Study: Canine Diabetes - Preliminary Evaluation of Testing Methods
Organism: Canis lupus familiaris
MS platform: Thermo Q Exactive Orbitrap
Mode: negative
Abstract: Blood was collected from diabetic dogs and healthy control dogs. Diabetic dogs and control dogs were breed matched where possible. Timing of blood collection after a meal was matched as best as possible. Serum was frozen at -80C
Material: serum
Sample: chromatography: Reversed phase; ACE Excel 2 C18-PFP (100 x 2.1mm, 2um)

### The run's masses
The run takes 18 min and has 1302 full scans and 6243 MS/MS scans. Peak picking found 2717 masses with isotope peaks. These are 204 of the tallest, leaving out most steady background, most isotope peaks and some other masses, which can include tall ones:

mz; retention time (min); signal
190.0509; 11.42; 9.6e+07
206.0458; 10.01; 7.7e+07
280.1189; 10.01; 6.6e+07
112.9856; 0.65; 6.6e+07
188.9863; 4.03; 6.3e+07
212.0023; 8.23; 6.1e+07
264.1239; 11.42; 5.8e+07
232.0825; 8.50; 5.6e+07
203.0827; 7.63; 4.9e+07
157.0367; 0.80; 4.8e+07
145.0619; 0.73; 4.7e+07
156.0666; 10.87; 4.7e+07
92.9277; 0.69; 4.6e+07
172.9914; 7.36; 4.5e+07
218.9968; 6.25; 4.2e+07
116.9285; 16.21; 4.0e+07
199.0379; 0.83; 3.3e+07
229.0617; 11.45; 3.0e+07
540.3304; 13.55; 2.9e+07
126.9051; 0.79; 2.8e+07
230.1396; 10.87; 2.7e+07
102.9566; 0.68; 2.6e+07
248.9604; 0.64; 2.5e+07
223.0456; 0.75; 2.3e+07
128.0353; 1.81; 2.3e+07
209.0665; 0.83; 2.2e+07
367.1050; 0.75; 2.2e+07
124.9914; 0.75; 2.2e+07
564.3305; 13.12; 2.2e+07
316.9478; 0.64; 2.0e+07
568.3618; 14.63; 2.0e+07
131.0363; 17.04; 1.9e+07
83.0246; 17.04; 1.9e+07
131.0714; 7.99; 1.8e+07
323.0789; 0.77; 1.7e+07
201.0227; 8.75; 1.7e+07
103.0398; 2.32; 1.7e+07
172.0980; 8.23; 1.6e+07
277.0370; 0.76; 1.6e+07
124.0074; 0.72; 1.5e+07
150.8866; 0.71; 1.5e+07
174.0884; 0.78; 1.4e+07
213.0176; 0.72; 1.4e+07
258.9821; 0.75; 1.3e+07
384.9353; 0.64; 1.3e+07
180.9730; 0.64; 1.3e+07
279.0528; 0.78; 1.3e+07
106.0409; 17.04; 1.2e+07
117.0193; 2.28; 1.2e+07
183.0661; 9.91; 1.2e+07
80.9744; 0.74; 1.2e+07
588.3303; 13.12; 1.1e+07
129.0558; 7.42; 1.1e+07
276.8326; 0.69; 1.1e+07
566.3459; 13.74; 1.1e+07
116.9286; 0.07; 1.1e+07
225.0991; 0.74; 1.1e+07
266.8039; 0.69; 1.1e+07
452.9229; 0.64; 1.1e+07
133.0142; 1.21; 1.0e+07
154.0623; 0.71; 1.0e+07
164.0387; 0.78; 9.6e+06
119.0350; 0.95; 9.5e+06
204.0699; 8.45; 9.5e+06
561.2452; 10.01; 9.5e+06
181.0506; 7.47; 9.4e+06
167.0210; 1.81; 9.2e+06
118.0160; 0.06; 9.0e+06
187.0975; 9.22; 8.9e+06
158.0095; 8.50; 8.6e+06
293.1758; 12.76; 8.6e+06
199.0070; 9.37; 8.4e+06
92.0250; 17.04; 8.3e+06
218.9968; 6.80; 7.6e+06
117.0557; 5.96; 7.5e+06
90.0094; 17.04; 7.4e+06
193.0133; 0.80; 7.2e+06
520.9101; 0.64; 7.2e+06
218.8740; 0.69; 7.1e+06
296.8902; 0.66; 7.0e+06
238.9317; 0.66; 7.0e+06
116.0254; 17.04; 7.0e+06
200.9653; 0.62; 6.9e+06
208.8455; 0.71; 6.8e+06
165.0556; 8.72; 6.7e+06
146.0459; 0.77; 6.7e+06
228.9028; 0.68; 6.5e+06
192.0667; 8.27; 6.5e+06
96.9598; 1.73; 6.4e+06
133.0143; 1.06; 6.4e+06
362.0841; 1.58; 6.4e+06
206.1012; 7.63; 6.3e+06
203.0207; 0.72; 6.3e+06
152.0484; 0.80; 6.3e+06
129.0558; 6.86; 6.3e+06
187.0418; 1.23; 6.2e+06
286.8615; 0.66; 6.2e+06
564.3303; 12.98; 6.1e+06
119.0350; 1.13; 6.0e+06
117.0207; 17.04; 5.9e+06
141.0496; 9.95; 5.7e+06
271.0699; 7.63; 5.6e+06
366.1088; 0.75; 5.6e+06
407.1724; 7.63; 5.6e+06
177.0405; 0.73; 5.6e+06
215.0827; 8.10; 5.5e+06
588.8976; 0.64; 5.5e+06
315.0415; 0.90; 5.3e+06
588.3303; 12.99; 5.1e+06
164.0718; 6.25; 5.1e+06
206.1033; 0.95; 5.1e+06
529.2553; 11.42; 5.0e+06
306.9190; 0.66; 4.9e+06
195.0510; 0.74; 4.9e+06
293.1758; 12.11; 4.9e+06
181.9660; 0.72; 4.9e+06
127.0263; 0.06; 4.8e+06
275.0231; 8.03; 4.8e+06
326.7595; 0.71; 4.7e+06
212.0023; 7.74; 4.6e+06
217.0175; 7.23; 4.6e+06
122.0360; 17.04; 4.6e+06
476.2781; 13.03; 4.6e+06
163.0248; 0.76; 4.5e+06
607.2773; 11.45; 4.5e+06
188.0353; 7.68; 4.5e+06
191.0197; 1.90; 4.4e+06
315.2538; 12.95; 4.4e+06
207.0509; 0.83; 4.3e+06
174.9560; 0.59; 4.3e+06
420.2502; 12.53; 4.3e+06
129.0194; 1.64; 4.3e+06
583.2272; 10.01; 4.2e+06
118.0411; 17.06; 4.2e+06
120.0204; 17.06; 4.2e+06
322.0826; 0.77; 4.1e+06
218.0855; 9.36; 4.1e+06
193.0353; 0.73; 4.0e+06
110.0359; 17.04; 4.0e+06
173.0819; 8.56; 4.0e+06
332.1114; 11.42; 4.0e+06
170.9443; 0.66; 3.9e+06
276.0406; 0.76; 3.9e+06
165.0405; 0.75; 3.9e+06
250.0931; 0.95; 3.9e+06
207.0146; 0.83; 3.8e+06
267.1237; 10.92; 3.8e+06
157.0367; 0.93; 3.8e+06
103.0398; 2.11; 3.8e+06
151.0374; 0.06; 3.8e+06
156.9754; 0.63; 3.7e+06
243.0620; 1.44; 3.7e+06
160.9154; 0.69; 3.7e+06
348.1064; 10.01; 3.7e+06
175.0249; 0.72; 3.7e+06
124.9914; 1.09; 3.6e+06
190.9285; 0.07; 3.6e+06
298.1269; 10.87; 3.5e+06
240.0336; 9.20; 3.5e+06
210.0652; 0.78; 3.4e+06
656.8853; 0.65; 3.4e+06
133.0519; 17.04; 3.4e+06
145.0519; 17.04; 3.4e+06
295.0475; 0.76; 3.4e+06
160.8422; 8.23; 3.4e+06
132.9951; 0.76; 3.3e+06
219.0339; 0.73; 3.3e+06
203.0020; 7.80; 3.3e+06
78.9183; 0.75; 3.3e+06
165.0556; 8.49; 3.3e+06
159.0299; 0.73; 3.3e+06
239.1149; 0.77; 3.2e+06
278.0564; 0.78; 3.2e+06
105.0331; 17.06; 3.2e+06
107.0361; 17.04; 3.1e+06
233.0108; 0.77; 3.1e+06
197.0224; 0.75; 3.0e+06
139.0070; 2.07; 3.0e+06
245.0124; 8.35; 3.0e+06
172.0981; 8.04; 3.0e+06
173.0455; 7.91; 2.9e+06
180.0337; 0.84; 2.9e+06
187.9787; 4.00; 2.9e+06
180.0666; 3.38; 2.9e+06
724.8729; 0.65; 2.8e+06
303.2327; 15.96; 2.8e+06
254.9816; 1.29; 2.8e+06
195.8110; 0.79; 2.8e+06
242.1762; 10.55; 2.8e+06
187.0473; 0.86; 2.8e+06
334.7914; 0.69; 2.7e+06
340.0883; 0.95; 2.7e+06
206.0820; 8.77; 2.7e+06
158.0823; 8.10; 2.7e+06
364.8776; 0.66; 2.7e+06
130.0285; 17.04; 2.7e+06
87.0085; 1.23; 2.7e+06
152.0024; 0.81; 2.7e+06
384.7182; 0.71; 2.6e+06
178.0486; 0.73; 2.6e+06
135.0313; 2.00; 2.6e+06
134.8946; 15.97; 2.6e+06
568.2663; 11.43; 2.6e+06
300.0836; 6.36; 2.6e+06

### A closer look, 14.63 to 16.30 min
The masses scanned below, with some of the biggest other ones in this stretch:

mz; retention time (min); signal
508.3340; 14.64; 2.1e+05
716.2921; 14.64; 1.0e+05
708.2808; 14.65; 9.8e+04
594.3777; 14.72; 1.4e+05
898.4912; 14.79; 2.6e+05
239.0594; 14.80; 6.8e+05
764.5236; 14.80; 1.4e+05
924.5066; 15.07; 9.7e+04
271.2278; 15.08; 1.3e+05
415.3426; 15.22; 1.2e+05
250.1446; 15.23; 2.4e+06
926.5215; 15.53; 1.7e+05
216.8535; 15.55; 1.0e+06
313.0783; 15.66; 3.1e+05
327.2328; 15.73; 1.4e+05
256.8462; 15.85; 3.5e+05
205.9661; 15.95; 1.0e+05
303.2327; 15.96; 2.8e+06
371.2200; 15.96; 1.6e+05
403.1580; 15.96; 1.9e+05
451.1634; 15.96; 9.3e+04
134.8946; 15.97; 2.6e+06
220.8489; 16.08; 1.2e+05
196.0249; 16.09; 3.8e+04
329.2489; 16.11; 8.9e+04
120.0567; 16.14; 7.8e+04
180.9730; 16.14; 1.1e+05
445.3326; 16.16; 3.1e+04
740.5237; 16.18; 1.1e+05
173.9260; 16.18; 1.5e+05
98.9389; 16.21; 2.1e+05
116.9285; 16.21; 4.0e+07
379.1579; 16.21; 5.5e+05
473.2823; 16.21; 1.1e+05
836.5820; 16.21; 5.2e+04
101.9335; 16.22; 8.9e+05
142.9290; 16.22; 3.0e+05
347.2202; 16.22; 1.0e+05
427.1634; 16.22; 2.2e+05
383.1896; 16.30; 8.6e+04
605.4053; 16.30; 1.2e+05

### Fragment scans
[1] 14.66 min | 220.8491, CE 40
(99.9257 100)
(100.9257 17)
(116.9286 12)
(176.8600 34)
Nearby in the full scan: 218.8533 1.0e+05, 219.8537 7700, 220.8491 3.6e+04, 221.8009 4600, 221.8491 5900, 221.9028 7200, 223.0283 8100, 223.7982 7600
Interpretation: Reads as inorganic or metal-containing ion. A better scan would help confirm this. (p = 0.78)

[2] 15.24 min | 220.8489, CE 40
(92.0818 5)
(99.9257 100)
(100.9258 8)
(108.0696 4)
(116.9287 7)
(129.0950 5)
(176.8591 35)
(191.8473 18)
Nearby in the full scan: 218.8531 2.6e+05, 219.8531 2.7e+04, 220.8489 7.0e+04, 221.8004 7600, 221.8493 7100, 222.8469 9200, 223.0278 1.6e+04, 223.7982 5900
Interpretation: Reads as inorganic or metal-containing ion. (p = 0.80)

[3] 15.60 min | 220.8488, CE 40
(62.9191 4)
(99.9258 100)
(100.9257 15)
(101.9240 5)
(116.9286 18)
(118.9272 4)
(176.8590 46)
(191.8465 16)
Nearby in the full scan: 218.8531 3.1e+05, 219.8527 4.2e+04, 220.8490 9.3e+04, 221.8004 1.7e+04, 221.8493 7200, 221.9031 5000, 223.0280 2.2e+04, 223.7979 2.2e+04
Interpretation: Reads as inorganic or metal-containing ion. (p = 0.80)

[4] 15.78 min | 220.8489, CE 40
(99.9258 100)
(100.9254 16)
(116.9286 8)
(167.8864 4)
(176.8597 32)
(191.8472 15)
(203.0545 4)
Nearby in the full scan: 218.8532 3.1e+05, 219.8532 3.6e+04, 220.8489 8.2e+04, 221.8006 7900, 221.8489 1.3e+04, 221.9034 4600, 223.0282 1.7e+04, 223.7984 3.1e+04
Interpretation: Reads as inorganic or metal-containing ion. (p = 0.80)

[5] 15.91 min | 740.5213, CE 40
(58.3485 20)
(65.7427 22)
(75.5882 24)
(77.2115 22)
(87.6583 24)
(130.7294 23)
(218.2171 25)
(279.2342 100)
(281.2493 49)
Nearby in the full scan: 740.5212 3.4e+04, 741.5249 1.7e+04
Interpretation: Ion C41H75NO8P-, likely [M-H]- of C41H76NO8P; structure open. A better scan would help confirm this. (p = 0.85).
Fragment ions:
- 281.2493: C18H33O2-

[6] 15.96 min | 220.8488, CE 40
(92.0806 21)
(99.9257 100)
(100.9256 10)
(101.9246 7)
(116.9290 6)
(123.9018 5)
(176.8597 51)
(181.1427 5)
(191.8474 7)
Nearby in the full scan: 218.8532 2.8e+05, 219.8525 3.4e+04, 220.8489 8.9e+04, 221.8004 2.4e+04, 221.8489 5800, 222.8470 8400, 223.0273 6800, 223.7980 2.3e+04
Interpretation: Reads as inorganic or metal-containing ion. (p = 0.80)

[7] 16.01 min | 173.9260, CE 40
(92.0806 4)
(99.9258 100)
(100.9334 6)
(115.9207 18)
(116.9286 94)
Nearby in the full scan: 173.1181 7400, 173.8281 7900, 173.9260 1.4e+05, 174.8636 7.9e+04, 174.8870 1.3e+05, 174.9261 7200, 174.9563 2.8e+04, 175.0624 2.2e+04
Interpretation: Reads as metal adduct ion. (p = 0.86)

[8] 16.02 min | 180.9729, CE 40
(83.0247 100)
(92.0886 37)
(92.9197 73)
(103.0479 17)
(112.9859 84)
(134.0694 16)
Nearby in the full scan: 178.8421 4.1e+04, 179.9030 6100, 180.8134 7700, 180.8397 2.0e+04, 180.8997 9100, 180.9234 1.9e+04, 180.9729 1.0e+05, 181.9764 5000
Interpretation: Tentative composition C3HF3NaO4-. Another ion of the same compound would help confirm this. Much of the strong signal is not assigned to this ion.

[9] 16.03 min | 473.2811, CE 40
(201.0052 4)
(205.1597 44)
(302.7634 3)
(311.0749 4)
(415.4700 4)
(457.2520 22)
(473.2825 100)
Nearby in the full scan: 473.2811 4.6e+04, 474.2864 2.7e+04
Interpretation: Ion C28H42O4P-, likely [M-H]- of C28H43O4P; structure open. A better scan would help confirm this. (p = 0.88).
Candidates for C28H43O4P [M-H]-, with the chance of each:
- bis(2,4-ditert-butylphenyl) hydrogen phosphate, CC(C)(C)c1ccc(OP(=O)(O)Oc2ccc(C(C)(C)C)cc2C(C)(C)C)c(C(C)(C)C)c1, p=35%
- bis(3,5-ditert-butyl-4-hydroxyphenyl)phosphinic acid, CC(C)(C)c1cc(P(=O)(O)c2cc(C(C)(C)C)c(O)c(C(C)(C)C)c2)cc(C(C)(C)C)c1O, p=9%
- bis(3,5-ditert-butylphenyl) hydrogen phosphate, CC(C)(C)c1cc(OP(=O)(O)Oc2cc(C(C)(C)C)cc(C(C)(C)C)c2)cc(C(C)(C)C)c1, p=4%
- other, p=52%
Fragment ions:
- 205.1597: C14H21O-
- 457.2520: C27H38O4P-
- 473.2825: C28H42O4P- precursor

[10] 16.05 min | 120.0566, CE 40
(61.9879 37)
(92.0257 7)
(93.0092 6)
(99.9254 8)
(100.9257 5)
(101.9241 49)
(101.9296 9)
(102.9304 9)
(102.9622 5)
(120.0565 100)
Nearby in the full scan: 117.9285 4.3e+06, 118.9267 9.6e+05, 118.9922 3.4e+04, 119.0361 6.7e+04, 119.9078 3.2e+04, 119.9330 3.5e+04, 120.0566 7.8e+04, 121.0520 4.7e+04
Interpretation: Reads as inorganic or metal-containing ion. (p = 0.80) The spectrum may be mixed.

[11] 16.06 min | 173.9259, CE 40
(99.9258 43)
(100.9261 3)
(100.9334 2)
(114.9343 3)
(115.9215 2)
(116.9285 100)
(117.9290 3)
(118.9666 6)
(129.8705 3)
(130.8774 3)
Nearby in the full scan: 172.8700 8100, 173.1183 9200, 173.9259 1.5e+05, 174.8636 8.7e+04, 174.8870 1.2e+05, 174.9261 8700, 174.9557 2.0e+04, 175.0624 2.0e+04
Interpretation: Reads as inorganic or metal-containing ion. (p = 0.80)

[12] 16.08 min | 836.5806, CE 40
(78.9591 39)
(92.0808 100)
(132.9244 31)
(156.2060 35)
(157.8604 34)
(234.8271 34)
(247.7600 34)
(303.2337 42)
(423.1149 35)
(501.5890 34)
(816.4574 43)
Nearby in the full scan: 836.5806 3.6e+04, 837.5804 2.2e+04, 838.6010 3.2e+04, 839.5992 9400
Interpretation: Tentative composition C47H83NO9P-. Much of the strong signal is not assigned to this ion.

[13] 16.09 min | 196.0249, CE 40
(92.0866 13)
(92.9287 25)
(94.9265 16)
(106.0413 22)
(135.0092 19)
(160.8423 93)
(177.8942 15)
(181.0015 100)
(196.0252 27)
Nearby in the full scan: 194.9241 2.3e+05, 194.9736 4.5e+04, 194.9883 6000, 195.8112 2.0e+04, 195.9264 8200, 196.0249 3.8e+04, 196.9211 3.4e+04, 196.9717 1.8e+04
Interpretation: Ion C8H6NO5-, likely [M-H]- of C8H7NO5; structure open.

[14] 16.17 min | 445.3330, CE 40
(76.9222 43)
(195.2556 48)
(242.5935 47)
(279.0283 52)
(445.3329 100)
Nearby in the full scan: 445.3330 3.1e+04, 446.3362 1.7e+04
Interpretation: Tentative composition C28H45O4-. A better scan would help confirm this. Much of the strong signal is not assigned to this ion.

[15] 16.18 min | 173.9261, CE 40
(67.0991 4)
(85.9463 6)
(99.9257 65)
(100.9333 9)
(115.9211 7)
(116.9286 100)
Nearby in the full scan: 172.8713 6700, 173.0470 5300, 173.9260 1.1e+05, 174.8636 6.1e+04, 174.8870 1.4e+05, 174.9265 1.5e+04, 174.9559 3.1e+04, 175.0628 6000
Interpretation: Reads as inorganic or metal-containing ion. (p = 0.80)

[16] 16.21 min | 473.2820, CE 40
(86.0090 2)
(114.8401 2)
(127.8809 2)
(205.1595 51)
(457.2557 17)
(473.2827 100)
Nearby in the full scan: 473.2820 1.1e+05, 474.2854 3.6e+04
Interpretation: Ion C28H42O4P-, likely [M-H]- of C28H43O4P; structure open. A better scan would help confirm this. (p = 0.92).
Candidates for C28H43O4P [M-H]-, with the chance of each:
- bis(2,4-ditert-butylphenyl) hydrogen phosphate, CC(C)(C)c1ccc(OP(=O)(O)Oc2ccc(C(C)(C)C)cc2C(C)(C)C)c(C(C)(C)C)c1, p=39%
- bis(3,5-ditert-butyl-4-hydroxyphenyl)phosphinic acid, CC(C)(C)c1cc(P(=O)(O)c2cc(C(C)(C)C)c(O)c(C(C)(C)C)c2)cc(C(C)(C)C)c1O, p=10%
- bis(3,5-ditert-butylphenyl) hydrogen phosphate, CC(C)(C)c1cc(OP(=O)(O)Oc2cc(C(C)(C)C)cc(C(C)(C)C)c2)cc(C(C)(C)C)c1, p=4%
- other, p=47%
Fragment ions:
- 205.1595: C14H21O-
- 473.2827: C28H42O4P- precursor

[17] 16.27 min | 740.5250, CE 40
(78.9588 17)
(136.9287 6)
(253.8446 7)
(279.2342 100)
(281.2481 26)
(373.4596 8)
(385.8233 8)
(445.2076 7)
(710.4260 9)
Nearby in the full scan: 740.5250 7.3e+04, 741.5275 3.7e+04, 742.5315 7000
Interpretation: Ion C41H75NO8P-, likely [M-H]- of C41H76NO8P; structure open. (p = 0.96). Likely class: Glycerophospholipids.
Fragment ions:
- 78.9588: O3P-
- 281.2481: C18H33O2-

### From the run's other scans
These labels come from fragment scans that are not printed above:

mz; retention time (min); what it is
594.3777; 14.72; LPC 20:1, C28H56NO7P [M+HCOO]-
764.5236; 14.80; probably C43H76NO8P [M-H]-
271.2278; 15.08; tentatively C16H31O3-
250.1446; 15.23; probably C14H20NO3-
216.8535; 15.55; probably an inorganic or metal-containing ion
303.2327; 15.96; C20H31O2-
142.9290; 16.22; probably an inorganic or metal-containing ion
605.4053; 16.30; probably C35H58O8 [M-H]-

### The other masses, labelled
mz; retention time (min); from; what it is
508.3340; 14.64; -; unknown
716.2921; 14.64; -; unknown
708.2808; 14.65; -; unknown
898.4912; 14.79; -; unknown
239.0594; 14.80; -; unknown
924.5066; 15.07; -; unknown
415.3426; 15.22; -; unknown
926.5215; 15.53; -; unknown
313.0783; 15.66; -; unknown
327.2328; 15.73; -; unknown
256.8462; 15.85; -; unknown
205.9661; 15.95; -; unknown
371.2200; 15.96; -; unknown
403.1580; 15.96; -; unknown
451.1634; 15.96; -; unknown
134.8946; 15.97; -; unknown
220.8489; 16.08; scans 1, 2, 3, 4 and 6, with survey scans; probably an isotope peak of 218.8532
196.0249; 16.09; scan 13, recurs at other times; probably C8H7NO5 [M-H]- (perhaps background, or a peak's tail)
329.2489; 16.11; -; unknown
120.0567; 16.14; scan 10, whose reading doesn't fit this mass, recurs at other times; unknown (perhaps background, or a peak's tail)
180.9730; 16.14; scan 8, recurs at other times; tentatively C3HF3NaO4- (the spectrum may be mixed) (perhaps background, or a peak's tail)
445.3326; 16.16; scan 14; tentatively C28H45O4- (the spectrum may be mixed)
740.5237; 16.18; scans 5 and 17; probably C41H76NO8P [M-H]-
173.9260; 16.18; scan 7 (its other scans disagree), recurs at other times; probably a metal adduct ion (perhaps background, or a peak's tail)
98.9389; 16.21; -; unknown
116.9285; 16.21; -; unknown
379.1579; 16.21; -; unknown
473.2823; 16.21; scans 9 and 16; probably C28H43O4P [M-H]-
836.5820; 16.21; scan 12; tentatively C47H83NO9P- (the spectrum may be mixed)
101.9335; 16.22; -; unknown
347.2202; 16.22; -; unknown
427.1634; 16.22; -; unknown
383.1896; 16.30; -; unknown